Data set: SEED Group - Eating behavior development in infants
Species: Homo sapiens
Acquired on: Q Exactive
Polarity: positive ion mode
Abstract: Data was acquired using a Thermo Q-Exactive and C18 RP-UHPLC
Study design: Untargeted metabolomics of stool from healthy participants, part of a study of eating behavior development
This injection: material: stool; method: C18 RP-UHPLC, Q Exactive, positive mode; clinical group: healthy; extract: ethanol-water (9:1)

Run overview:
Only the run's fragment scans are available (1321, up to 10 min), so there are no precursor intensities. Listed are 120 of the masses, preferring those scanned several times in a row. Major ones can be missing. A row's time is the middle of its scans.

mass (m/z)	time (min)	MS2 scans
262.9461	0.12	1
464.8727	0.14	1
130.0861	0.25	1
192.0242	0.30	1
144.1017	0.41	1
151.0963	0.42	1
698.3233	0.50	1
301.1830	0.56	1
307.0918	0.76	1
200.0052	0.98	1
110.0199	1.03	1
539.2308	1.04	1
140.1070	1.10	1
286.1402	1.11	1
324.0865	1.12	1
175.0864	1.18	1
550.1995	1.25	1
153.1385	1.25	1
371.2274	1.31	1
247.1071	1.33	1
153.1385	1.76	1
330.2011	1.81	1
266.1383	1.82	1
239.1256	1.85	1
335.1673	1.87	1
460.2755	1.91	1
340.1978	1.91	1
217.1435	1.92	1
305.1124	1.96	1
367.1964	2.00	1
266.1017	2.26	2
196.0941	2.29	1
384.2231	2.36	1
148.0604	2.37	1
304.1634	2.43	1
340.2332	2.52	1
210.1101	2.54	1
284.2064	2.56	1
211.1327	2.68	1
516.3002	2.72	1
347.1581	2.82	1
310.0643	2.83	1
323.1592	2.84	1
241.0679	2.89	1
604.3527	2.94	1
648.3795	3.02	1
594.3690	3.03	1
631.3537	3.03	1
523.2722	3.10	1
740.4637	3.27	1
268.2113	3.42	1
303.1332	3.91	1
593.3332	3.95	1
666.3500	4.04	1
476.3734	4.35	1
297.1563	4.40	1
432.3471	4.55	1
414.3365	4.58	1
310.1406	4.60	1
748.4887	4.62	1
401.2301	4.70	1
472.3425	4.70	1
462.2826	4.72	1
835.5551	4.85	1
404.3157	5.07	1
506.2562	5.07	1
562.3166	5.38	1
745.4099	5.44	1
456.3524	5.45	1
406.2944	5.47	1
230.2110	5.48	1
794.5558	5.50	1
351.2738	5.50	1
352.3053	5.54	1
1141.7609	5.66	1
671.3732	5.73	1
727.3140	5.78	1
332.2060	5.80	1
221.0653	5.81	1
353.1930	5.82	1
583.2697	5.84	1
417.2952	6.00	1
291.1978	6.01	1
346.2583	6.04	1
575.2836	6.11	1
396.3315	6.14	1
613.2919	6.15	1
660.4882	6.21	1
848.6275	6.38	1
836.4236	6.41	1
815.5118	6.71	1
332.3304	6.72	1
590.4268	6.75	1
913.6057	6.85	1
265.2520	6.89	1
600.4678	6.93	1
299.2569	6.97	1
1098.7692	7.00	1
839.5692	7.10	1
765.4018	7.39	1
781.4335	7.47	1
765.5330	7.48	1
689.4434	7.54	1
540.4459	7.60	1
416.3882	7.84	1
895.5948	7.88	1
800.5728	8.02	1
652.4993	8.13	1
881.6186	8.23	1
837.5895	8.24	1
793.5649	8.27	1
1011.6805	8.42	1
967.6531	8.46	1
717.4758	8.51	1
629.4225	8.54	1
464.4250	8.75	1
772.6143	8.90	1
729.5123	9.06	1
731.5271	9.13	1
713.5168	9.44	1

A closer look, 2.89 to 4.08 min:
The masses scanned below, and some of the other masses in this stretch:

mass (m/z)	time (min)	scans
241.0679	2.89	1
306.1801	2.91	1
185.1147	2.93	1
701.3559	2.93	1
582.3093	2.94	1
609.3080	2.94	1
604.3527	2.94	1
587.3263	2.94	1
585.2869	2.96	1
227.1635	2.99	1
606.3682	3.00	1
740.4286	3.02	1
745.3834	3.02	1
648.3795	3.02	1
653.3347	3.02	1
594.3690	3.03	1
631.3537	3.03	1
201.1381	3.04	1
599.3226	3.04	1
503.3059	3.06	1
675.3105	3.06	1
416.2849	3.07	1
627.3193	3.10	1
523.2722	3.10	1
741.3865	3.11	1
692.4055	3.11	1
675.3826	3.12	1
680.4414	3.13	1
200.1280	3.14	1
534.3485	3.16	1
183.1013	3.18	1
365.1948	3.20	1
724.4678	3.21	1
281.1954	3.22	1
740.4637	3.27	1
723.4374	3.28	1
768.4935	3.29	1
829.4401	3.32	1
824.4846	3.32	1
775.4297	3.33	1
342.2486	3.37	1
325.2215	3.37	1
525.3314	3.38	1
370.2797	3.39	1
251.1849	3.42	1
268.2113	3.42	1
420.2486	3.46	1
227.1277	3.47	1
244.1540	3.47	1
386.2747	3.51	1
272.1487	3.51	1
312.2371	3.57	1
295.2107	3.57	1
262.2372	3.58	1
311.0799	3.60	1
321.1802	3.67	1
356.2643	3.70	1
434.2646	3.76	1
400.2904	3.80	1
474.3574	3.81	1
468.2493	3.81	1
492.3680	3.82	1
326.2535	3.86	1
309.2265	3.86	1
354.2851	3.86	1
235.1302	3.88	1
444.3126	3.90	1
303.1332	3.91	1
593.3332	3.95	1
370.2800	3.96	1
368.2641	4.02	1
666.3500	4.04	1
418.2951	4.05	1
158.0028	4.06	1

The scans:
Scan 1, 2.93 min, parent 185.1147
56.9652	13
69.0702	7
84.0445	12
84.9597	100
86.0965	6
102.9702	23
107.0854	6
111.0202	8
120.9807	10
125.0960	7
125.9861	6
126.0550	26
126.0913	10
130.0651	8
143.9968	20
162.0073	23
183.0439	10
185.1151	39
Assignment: Composition C8H18NaO3+; not identified further. This ion alone may not settle the call. Much of the strong signal is not assigned to this ion.

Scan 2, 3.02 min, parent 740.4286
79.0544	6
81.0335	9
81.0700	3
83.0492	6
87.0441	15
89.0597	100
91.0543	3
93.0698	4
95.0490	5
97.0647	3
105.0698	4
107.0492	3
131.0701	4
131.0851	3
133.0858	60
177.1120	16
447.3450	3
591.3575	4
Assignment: By mass alone: 89.0597 C4H9O2+, 87.0441 C4H7O2+, 83.0492 C5H7O+, 81.0335 C5H5O+, 79.0544 C6H7+. Possible markers: 89.0597 (polyethylene glycol unit).

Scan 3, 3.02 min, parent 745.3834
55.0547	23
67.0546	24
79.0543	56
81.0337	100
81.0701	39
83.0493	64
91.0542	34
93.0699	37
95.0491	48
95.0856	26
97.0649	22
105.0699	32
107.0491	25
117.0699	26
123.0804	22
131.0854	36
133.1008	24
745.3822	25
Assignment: Tentative formulas, best first: C33H61O18+, score 0.70. The first would be C33H60O18 as [M+H]+. Under C33H61O18+: assigned ions: 131.0854 C10H11+, 123.0804 C8H11O+, 117.0699 C9H9+, 107.0491 C7H7O+, 105.0699 C8H9+, 97.0649 C6H9O+, 95.0856 C7H11+, 95.0491 C6H7O+, 93.0699 C7H9+, 91.0542 C7H7+, 83.0493 C5H7O+, 81.0701 C6H9+, 81.0337 C5H5O+, 79.0543 C6H7+, 67.0546 C5H7+, 55.0547 C4H7+.

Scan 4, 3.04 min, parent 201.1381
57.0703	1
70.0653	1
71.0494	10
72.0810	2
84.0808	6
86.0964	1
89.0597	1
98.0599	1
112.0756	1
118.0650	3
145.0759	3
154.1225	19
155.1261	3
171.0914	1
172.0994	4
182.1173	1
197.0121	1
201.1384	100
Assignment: Ion formula probably C13H17N2+.

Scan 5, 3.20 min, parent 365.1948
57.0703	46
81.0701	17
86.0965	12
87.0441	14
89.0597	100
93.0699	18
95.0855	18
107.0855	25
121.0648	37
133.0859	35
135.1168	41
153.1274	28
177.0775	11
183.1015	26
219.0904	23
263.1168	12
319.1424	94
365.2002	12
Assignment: By mass alone: 153.1274 C10H17O+, 135.1168 C10H15+, 121.0648 C8H9O+, 107.0855 C8H11+, 95.0855 C7H11+, 93.0699 C7H9+, 89.0597 C4H9O2+, 87.0441 C4H7O2+, 86.0965 C5H12N+, 81.0701 C6H9+, 57.0703 C4H9+. Possible markers: 89.0597 (polyethylene glycol unit).

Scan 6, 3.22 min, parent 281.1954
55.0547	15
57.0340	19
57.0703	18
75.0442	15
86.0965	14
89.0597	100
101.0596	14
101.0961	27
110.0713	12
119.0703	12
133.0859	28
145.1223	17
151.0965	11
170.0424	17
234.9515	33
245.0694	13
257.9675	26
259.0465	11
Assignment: By mass alone: 145.1223 C8H17O2+, 119.0703 C5H11O3+, 101.0961 C6H13O+, 89.0597 C4H9O2+, 86.0965 C5H12N+, 75.0442 C3H7O2+, 57.0703 C4H9+, 57.0340 C3H5O+, 55.0547 C4H7+. Possible markers: 89.0597 (polyethylene glycol unit).

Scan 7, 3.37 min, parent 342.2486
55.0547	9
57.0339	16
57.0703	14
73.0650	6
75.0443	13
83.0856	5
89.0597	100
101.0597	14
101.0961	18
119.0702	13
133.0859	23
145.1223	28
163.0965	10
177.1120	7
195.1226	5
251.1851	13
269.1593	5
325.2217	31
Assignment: Mass differences fit NH3 to 325.2217, C3H9NO2 to 251.1851. By mass alone: 119.0702 C5H11O3+, 101.0961 C6H13O+, 101.0597 C5H9O2+, 89.0597 C4H9O2+, 83.0856 C6H11+, 75.0443 C3H7O2+, 73.0650 C4H9O+, 57.0703 C4H9+, 57.0339 C3H5O+, 55.0547 C4H7+. Possible markers: 89.0597 (polyethylene glycol unit).

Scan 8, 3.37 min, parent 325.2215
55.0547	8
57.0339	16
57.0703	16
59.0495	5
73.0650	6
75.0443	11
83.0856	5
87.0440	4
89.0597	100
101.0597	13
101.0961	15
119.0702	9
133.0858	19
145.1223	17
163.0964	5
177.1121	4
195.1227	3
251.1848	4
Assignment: Ion formula probably C15H33O7+.
Peaks:
- 251.1848 = C12H27O5+ (loss of C3H6O2)
- 177.1121 = C8H17O4+
- 163.0964 = C7H15O4+
- 145.1223 = C8H17O2+
- 119.0702 = C5H11O3+
- 101.0961 = C6H13O+
- 101.0597 = C5H9O2+
- 89.0597 = C4H9O2+
- 83.0856 = C6H11+
- 75.0443 = C3H7O2+
- 73.0650 = C4H9O+
- 59.0495 = C3H7O+
- 57.0703 = C4H9+
- 57.0339 = C3H5O+
- 55.0547 = C4H7+
Structure candidates for C15H32O7 [M+H]+, most likely first:
- CCCOCCOCCOCCOCCOCCOCCO: 0.20
- something else: 0.80

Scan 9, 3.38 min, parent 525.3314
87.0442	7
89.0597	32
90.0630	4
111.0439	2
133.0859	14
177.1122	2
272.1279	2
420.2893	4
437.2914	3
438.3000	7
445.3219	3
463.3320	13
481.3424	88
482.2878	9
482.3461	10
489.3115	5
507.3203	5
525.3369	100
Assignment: Mass differences fit CO2 to 481.3424. By mass alone: 89.0597 C4H9O2+, 87.0442 C4H7O2+. Possible markers: 89.0597 (polyethylene glycol unit).

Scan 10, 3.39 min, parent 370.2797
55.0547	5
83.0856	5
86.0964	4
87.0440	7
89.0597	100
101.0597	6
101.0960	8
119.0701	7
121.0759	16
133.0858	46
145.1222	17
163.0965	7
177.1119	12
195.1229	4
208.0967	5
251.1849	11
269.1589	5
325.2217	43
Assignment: Mass differences fit C2H7N to 325.2217. By mass alone: 121.0759 C7H9N2+, 119.0701 C5H11O3+, 101.0597 C5H9O2+, 89.0597 C4H9O2+, 87.0440 C4H7O2+. Possible markers: 89.0597 (polyethylene glycol unit).

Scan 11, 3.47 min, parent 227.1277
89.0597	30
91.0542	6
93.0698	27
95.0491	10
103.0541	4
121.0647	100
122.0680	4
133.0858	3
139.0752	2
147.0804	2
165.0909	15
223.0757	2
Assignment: [M+H]+ of C12H18O4, probably 2-[2-(2-phenoxyethoxy)ethoxy]ethanol, OCCOCCOCCOc1ccccc1. Likely class: Phenol ethers.
Peaks:
- 165.0909 = C10H13O2+ (loss of C2H6O2)
- 121.0647 = C8H9O+
- 103.0541 = C8H7+
- 95.0491 = C6H7O+
- 93.0698 = C7H9+
- 91.0542 = C7H7+
- 89.0597 = C4H9O2+
Structure candidates for C12H18O4 [M+H]+, most likely first:
- 2-[2-(2-phenoxyethoxy)ethoxy]ethanol, OCCOCCOCCOc1ccccc1: 0.75
- something else: 0.25

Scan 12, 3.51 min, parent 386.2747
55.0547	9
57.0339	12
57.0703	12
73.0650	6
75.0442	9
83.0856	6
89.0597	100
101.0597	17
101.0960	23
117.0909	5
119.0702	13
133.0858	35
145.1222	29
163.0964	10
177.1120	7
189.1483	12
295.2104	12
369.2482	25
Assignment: Ion formula probably C17H40NO8+.
Peaks:
- 369.2482 = C17H37O8+ (loss of NH3)
- 295.2104 = C14H31O6+ (loss of C3H9NO2)
- 189.1483 = C10H21O3+
- 177.1120 = C8H17O4+
- 163.0964 = C7H15O4+
- 145.1222 = C8H17O2+
- 119.0702 = C5H11O3+
- 117.0909 = C6H13O2+
- 101.0960 = C6H13O+
- 101.0597 = C5H9O2+
- 89.0597 = C4H9O2+
- 83.0856 = C6H11+
- 75.0442 = C3H7O2+
- 73.0650 = C4H9O+
- 57.0703 = C4H9+
- 57.0339 = C3H5O+
- 55.0547 = C4H7+

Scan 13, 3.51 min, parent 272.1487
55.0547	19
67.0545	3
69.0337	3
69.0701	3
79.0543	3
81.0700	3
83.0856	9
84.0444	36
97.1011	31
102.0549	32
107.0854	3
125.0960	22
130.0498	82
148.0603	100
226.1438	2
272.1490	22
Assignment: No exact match. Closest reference: 3-hydroxylauroyl glutamic acid, CCCCCCCCCC(O)CC(=O)NC(CCC(=O)O)C(=O)O ([M+H-H2O]+ 328.2118), shifted by -56.0626 (-C4H8). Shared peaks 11, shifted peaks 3. Ion formula C13H22NO5+.
Peaks:
- 272.1490 = precursor
- 226.1438 = C12H20NO3+ (loss of CH2O2)
- 148.0603 = C5H10NO4+
- 130.0498 = C5H8NO3+
- 125.0960 = C8H13O+
- 107.0854 = C8H11+
- 102.0549 = C4H8NO2+
- 97.1011 = C7H13+
- 84.0444 = C4H6NO+
- 83.0856 = C6H11+
- 81.0700 = C6H9+
- 79.0543 = C6H7+
- 69.0701 = C5H9+
- 67.0545 = C5H7+
- 55.0547 = C4H7+

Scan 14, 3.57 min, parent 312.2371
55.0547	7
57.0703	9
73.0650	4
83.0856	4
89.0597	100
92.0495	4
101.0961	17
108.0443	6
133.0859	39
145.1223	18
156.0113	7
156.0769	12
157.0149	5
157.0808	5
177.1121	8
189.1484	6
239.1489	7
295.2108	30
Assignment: [M+NH4]+ of C14H30O6, probably 2-[2-[2-[2-(2-butoxyethoxy)ethoxy]ethoxy]ethoxy]ethanol, CCCCOCCOCCOCCOCCOCCO. Likely class: Organooxygen compounds.
Peaks:
- 295.2108 = C14H31O6+ (loss of NH3)
- 239.1489 = C10H23O6+ (loss of C4H11N)
- 145.1223 = C8H17O2+
- 101.0961 = C6H13O+
- 89.0597 = C4H9O2+
- 83.0856 = C6H11+
- 57.0703 = C4H9+
- 55.0547 = C4H7+
Structure candidates for C14H30O6 [M+NH4]+, most likely first:
- 2-[2-[2-[2-(2-butoxyethoxy)ethoxy]ethoxy]ethoxy]ethanol, CCCCOCCOCCOCCOCCOCCO: 0.73
- something else: 0.27

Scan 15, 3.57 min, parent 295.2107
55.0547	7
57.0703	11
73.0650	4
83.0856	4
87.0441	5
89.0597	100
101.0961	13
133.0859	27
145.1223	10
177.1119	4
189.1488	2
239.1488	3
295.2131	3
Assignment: Comes out with scan 14, and the two masses fit one molecule, C14H30O6, as [M+NH4]+ there and [M+H]+ here. That would make the ion C14H31O6+.
Peaks:
- 295.2131 = precursor
- 145.1223 = C8H17O2+
- 101.0961 = C6H13O+
- 89.0597 = C4H9O2+
- 87.0441 = C4H7O2+
- 83.0856 = C6H11+
- 57.0703 = C4H9+
- 55.0547 = C4H7+

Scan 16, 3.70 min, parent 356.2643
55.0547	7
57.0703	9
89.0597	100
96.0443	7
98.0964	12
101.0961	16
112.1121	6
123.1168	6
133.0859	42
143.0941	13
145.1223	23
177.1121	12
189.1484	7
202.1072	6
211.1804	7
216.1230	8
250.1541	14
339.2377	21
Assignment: Tentatively CCCCOCCOCCOCCOCCOCCOCCO (C16H34O7, [M+NH4]+). Likely class: Organooxygen compounds.
Peaks:
- 339.2377 = C16H35O7+ (loss of NH3)
- 189.1484 = C10H21O3+
- 177.1121 = C8H17O4+
- 145.1223 = C8H17O2+
- 123.1168 = C9H15+
- 101.0961 = C6H13O+
- 89.0597 = C4H9O2+
- 57.0703 = C4H9+
- 55.0547 = C4H7+
Structure candidates for C16H34O7 [M+NH4]+, most likely first:
- CCCCOCCOCCOCCOCCOCCOCCO: 0.66
- CC(C)COCCOCCOCCOCCOCCOCCO: 0.03
- something else: 0.31

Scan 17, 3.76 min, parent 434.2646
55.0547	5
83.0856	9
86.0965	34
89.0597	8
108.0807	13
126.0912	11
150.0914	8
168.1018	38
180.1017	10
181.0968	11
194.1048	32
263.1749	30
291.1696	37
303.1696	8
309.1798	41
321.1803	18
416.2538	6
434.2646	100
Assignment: Composition C23H36N3O5+; not identified further.
Peaks:
- 434.2646 = precursor
- 416.2538 = C23H34N3O4+ (loss of H2O)
- 321.1803 = C17H25N2O4+
- 309.1798 = C16H25N2O4+
- 303.1696 = C17H23N2O3+
- 291.1696 = C16H23N2O3+
- 263.1749 = C15H23N2O2+
- 194.1048 = C10H14N2O2+•
- 181.0968 = C9H13N2O2+
- 180.1017 = C10H14NO2+
- 168.1018 = C9H14NO2+
- 150.0914 = C9H12NO+
- 126.0912 = C7H12NO+
- 108.0807 = C7H10N+
- 86.0965 = C5H12N+
- 83.0856 = C6H11+
- 55.0547 = C4H7+

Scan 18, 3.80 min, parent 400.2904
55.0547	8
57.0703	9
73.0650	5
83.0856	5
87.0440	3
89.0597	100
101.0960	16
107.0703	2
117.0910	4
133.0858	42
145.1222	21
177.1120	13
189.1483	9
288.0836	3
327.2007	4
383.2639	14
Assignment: [M+NH4]+ of C18H38O8, probably CCCCOCCOCCOCCOCCOCCOCCOCCO. Likely class: Organooxygen compounds.
Peaks:
- 383.2639 = C18H39O8+ (loss of NH3)
- 189.1483 = C10H21O3+
- 177.1120 = C8H17O4+
- 145.1222 = C8H17O2+
- 117.0910 = C6H13O2+
- 101.0960 = C6H13O+
- 89.0597 = C4H9O2+
- 83.0856 = C6H11+
- 73.0650 = C4H9O+
- 57.0703 = C4H9+
- 55.0547 = C4H7+
Structure candidates for C18H38O8 [M+NH4]+, most likely first:
- CCCCOCCOCCOCCOCCOCCOCCOCCO: 0.72
- something else: 0.28

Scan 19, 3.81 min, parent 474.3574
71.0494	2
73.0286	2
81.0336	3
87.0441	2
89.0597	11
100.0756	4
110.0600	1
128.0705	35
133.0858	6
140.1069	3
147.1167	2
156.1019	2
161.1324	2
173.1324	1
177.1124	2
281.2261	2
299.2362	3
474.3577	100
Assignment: Composition C29H48NO4+; not identified further.
Peaks:
- 474.3577 = precursor
- 299.2362 = C21H31O+
- 281.2261 = C21H29+
- 161.1324 = C12H17+
- 156.1019 = C8H14NO2+
- 147.1167 = C11H15+
- 140.1069 = C8H14NO+
- 128.0705 = C6H10NO2+
- 100.0756 = C5H10NO+
- 87.0441 = C4H7O2+
- 81.0336 = C5H5O+
- 73.0286 = C3H5O2+
- 71.0494 = C4H7O+

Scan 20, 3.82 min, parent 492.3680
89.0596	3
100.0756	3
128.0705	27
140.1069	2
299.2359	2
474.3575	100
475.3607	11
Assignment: Ion C29H50NO5+, likely [M+H]+ of C29H49NO5; structure open. Likely class: Steroids and steroid derivatives.
Peaks:
- 474.3575 = C29H48NO4+ (loss of H2O)
- 128.0705 = C6H10NO2+

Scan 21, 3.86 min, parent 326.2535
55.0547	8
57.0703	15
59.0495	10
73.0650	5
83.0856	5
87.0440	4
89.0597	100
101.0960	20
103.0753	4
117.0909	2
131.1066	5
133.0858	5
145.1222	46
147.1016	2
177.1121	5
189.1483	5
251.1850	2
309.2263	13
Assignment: Ion C15H36NO6+, likely [M+NH4]+ of C15H32O6; structure open. Likely class: Organooxygen compounds.
Peaks:
- 309.2263 = C15H33O6+ (loss of NH3)
- 177.1121 = C8H17O4+
- 145.1222 = C8H17O2+
- 131.1066 = C7H15O2+
- 103.0753 = C5H11O2+
- 101.0960 = C6H13O+
- 89.0597 = C4H9O2+
- 83.0856 = C6H11+
- 73.0650 = C4H9O+
- 59.0495 = C3H7O+
- 57.0703 = C4H9+
- 55.0547 = C4H7+
Structure candidates for C15H32O6 [M+NH4]+, most likely first:
- CCCCOCCOCCOCCOCCOCCCO (in silico): 0.09
- CCCCOCCOCCOCCOCCOCC(C)O (in silico): 0.03
- something else: 0.88

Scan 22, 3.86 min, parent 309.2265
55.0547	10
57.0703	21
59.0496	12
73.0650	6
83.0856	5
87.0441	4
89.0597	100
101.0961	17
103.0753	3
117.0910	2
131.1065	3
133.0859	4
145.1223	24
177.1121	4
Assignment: Appears at about the same time as scan 21, and together they fit one molecule, C15H32O6, as [M+NH4]+ there and [M+H]+ here. That would make the ion C15H33O6+.
Peaks:
- 145.1223 = C8H17O2+
- 101.0961 = C6H13O+
- 89.0597 = C4H9O2+
- 83.0856 = C6H11+
- 73.0650 = C4H9O+
- 59.0496 = C3H7O+
- 57.0703 = C4H9+
- 55.0547 = C4H7+
Structure candidates for C15H32O6 [M+H]+, most likely first:
- CCCCOCCOCCOCCOCCOCCCO (in silico): 0.09
- CCCCOCCOCCOCCOCCOCC(C)O (in silico): 0.06
- something else: 0.85

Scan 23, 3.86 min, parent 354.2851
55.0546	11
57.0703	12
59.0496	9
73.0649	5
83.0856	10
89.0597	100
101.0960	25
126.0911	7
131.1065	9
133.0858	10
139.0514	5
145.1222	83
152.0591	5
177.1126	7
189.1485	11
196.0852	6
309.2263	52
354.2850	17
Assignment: Ion C17H40NO6+, likely [M+NH4]+ of C17H36O6; structure open. Likely class: Organooxygen compounds.
Peaks:
- 354.2850 = precursor
- 309.2263 = C15H33O6+ (loss of C2H7N)
- 189.1485 = C10H21O3+
- 177.1126 = C8H17O4+
- 145.1222 = C8H17O2+
- 131.1065 = C7H15O2+
- 101.0960 = C6H13O+
- 89.0597 = C4H9O2+
- 83.0856 = C6H11+
- 73.0649 = C4H9O+
- 59.0496 = C3H7O+
- 57.0703 = C4H9+
- 55.0546 = C4H7+
Structure candidates for C17H36O6 [M+NH4]+, most likely first:
- CCCCOCCOCCOCCOCCOCCOCCC: 0.12
- something else: 0.88

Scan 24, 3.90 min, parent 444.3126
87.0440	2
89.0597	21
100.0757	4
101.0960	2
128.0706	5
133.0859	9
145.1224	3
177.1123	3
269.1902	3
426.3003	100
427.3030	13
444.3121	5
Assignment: Ion C27H42NO4+, likely [M+H]+ of C27H41NO4; structure open.
Peaks:
- 444.3121 = precursor
- 426.3003 = C27H40NO3+ (loss of H2O)
- 128.0706 = C6H10NO2+

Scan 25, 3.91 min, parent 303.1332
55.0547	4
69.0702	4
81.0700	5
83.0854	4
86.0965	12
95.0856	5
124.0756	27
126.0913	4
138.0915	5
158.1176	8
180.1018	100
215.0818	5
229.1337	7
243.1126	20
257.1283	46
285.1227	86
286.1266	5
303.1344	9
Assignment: Ion C16H19N2O4+, likely [M+H]+ of C16H18N2O4; structure open.
Peaks:
- 303.1344 = precursor
- 285.1227 = C16H17N2O3+ (loss of H2O)
- 257.1283 = C15H17N2O2+ (loss of CH2O2)
- 243.1126 = C14H15N2O2+ (loss of C2H4O2)
- 229.1337 = C14H17N2O+ (loss of C2H2O3)
- 215.0818 = C12H11N2O2+ (loss of C4H8O2)
- 180.1018 = C10H14NO2+
- 138.0915 = C8H12NO+
- 124.0756 = C7H10NO+
- 95.0856 = C7H11+
- 86.0965 = C5H12N+
- 83.0854 = C6H11+
- 81.0700 = C6H9+
- 69.0702 = C5H9+

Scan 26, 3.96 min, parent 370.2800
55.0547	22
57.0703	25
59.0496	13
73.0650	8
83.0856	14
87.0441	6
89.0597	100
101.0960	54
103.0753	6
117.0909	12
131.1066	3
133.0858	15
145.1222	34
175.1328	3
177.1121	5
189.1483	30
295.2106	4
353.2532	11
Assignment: Ion C17H40NO7+, likely [M+NH4]+ of C17H36O7; structure open. Likely class: Organooxygen compounds.
Peaks:
- 353.2532 = C17H37O7+ (loss of NH3)
- 189.1483 = C10H21O3+
- 177.1121 = C8H17O4+
- 145.1222 = C8H17O2+
- 117.0909 = C6H13O2+
- 103.0753 = C5H11O2+
- 101.0960 = C6H13O+
- 89.0597 = C4H9O2+
- 87.0441 = C4H7O2+
- 83.0856 = C6H11+
- 73.0650 = C4H9O+
- 59.0496 = C3H7O+
- 57.0703 = C4H9+
- 55.0547 = C4H7+
Structure candidates for C17H36O7 [M+NH4]+, most likely first:
- CCCCOCCOCCOCCCOCCOCCOCCO (in silico): 0.12
- CCCCOCCOCCOCCOCCCOCCOCCO (in silico): 0.05
- CCCCCOCCOCCOCCOCCOCCOCCO: 0.03
- something else: 0.80

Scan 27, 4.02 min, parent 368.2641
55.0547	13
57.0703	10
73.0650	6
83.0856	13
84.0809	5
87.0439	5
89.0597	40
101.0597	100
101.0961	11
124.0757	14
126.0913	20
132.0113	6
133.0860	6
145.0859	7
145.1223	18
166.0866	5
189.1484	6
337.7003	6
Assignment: Ion formula probably C17H38NO7+.
Peaks:
- 189.1484 = C10H21O3+
- 166.0866 = C9H12NO2+
- 145.1223 = C8H17O2+
- 145.0859 = C7H13O3+
- 126.0913 = C7H12NO+
- 124.0757 = C7H10NO+
- 101.0961 = C6H13O+
- 101.0597 = C5H9O2+
- 89.0597 = C4H9O2+
- 87.0439 = C4H7O2+
- 84.0809 = C5H10N+
- 83.0856 = C6H11+
- 73.0650 = C4H9O+
- 57.0703 = C4H9+
- 55.0547 = C4H7+

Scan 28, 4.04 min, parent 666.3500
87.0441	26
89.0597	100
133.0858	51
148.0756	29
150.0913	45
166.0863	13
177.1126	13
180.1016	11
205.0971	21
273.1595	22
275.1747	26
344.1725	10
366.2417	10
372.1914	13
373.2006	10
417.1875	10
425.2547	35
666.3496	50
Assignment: By mass alone: 150.0913 C9H12NO+, 89.0597 C4H9O2+, 87.0441 C4H7O2+. Possible markers: 89.0597 (polyethylene glycol unit).

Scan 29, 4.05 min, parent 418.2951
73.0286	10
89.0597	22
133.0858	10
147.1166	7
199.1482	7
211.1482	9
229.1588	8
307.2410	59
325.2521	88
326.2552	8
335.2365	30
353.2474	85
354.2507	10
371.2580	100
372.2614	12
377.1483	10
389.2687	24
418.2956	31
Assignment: Ion formula probably C25H40NO4+. This scan alone may not settle the call.
Peaks:
- 418.2956 = precursor
- 389.2687 = C24H37O4+ (loss of CH3N)
- 371.2580 = C24H35O3+ (loss of CH5NO)
- 353.2474 = C24H33O2+
- 335.2365 = C24H31O+
- 325.2521 = C23H33O+ (loss of C2H7NO3)
- 307.2410 = C23H31+
- 229.1588 = C16H21O+
- 211.1482 = C16H19+
- 199.1482 = C15H19+
- 147.1166 = C11H15+
- 73.0286 = C3H5O2+

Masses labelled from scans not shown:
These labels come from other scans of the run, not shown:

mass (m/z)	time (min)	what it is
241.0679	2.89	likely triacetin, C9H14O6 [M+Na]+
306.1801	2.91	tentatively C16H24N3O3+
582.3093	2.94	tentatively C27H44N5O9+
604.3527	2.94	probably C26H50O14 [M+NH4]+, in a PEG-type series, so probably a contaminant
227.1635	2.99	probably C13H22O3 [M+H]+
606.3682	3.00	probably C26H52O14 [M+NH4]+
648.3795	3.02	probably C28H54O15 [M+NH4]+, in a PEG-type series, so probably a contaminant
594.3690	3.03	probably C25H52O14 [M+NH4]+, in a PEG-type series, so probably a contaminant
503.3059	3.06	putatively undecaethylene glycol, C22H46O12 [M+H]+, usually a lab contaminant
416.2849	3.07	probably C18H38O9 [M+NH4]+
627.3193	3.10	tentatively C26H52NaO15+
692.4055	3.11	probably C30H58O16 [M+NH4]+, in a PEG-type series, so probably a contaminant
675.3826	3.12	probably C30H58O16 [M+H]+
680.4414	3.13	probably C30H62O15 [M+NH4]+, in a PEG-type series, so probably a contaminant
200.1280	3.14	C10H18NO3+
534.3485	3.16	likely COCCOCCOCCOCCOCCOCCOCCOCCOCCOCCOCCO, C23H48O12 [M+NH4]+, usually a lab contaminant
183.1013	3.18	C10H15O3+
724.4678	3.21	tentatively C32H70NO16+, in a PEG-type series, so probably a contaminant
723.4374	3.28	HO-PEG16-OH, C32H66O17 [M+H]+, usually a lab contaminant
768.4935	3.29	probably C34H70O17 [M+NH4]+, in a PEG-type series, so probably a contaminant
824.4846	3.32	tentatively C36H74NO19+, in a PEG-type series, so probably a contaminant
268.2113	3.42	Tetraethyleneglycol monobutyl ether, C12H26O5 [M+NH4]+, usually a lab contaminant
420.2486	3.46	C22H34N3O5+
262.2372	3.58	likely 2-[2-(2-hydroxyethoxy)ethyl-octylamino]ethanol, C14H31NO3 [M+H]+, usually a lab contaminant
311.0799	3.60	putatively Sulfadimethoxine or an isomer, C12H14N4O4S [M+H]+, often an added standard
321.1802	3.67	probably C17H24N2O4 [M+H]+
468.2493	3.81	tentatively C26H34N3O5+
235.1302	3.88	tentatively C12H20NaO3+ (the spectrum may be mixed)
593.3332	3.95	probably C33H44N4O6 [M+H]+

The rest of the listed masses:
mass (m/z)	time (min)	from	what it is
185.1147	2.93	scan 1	probably C8H18NaO3+ (the spectrum may be mixed)
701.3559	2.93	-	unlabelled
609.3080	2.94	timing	probably [M+Na]+ of the molecule that gives 604.3527 (C26H50O14), in a PEG-type series, so probably a contaminant
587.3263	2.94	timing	probably [M+H]+ of the molecule that gives 604.3527 (C26H50O14), in a PEG-type series, so probably a contaminant
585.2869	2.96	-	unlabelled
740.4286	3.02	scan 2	unlabelled
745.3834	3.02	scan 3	unlabelled
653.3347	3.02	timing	probably [M+Na]+ of the molecule that gives 648.3795 (C28H54O15), in a PEG-type series, so probably a contaminant
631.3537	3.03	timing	probably [M+H]+ of the molecule that gives 648.3795 (C28H54O15), in a PEG-type series, so probably a contaminant
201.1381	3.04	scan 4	tentatively C13H17N2+
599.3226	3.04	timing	probably [M+Na]+ of the molecule that gives 594.3690 (C25H52O14), in a PEG-type series, so probably a contaminant
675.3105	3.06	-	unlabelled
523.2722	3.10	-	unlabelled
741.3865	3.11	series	probably a PEG-type polymer or detergent, in a series with steps of C2H4O
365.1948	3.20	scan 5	unlabelled
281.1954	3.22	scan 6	unlabelled
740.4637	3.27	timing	probably [M+NH4]+ of the molecule that gives 723.4374 (HO-PEG16-OH), usually a lab contaminant
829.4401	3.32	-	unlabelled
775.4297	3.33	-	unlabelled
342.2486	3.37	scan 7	unlabelled
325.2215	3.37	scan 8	tentatively C15H33O7+
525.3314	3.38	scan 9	unlabelled
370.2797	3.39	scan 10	unlabelled
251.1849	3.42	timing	probably [M+H]+ of the molecule that gives 268.2113 (Tetraethyleneglycol monobutyl ether), usually a lab contaminant
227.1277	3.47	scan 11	likely 2-[2-(2-phenoxyethoxy)ethoxy]ethanol, C12H18O4 [M+H]+, usually a lab contaminant
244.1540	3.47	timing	probably [M+NH4]+ of the molecule that gives 227.1277 (likely 2-[2-(2-phenoxyethoxy)ethoxy]ethanol), usually a lab contaminant
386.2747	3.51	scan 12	tentatively C17H40NO8+
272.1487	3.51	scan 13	C13H22NO5+
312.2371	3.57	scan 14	likely 2-[2-[2-[2-(2-butoxyethoxy)ethoxy]ethoxy]ethoxy]ethanol, C14H30O6 [M+NH4]+, usually a lab contaminant
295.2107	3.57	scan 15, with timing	probably [M+H]+ of the molecule that gives 312.2371 (C14H30O6), usually a lab contaminant
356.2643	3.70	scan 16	tentatively CCCCOCCOCCOCCOCCOCCOCCO, C16H34O7 [M+NH4]+, usually a lab contaminant
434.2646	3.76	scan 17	C23H36N3O5+
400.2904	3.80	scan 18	likely CCCCOCCOCCOCCOCCOCCOCCOCCO, C18H38O8 [M+NH4]+, usually a lab contaminant
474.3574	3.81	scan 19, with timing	probably [M+H-H2O]+ of the molecule that gives 492.3680 (C29H49NO5)
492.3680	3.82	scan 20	probably C29H49NO5 [M+H]+
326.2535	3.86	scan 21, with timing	probably [M+NH4]+ of the molecule that gives 309.2265 (C15H32O6)
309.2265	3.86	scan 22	probably C15H32O6 [M+H]+
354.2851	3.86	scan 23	probably C17H36O6 [M+NH4]+
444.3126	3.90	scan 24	probably C27H41NO4 [M+H]+
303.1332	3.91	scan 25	probably C16H18N2O4 [M+H]+
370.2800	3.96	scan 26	probably C17H36O7 [M+NH4]+
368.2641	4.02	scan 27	tentatively C17H38NO7+
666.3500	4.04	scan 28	unlabelled
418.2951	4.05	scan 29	tentatively C25H40NO4+
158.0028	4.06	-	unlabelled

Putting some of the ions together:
- At 2.94 min, 3 masses probably come from one molecule, C26H50O14, in a PEG-type series, so probably a contaminant: 604.3527 [M+NH4]+, 587.3263 [M+H]+ and 609.3080 [M+Na]+.
- At 3.02 min, 3 masses probably come from one molecule, C28H54O15, in a PEG-type series, so probably a contaminant: 648.3795 [M+NH4]+, 631.3537 [M+H]+ and 653.3347 [M+Na]+.
- At 3.03 min, 2 masses probably come from one molecule, C25H52O14, in a PEG-type series, so probably a contaminant: 594.3690 [M+NH4]+ and 599.3226 [M+Na]+.
- At 3.28 min, 2 masses probably come from one molecule, HO-PEG16-OH (C32H66O17), usually a lab contaminant: 723.4374 [M+H]+ and 740.4637 [M+NH4]+.
- At 3.42 min, 2 masses probably come from one molecule, Tetraethyleneglycol monobutyl ether (C12H26O5), usually a lab contaminant: 268.2113 [M+NH4]+ and 251.1849 [M+H]+.
- At 3.47 min, 2 masses probably come from one molecule, likely 2-[2-(2-phenoxyethoxy)ethoxy]ethanol (C12H18O4), usually a lab contaminant: 227.1277 [M+H]+ and 244.1540 [M+NH4]+.
- At 3.57 min, 2 masses probably come from one molecule, likely 2-[2-[2-[2-(2-butoxyethoxy)ethoxy]ethoxy]ethoxy]ethanol (C14H30O6), usually a lab contaminant: 312.2371 [M+NH4]+ and 295.2107 [M+H]+.
- At 3.82 min, 2 masses probably come from one molecule, C29H49NO5: 492.3680 [M+H]+ and 474.3574 [M+H-H2O]+.
- At 3.86 min, 2 masses probably come from one molecule, C15H32O6: 309.2265 [M+H]+ and 326.2535 [M+NH4]+.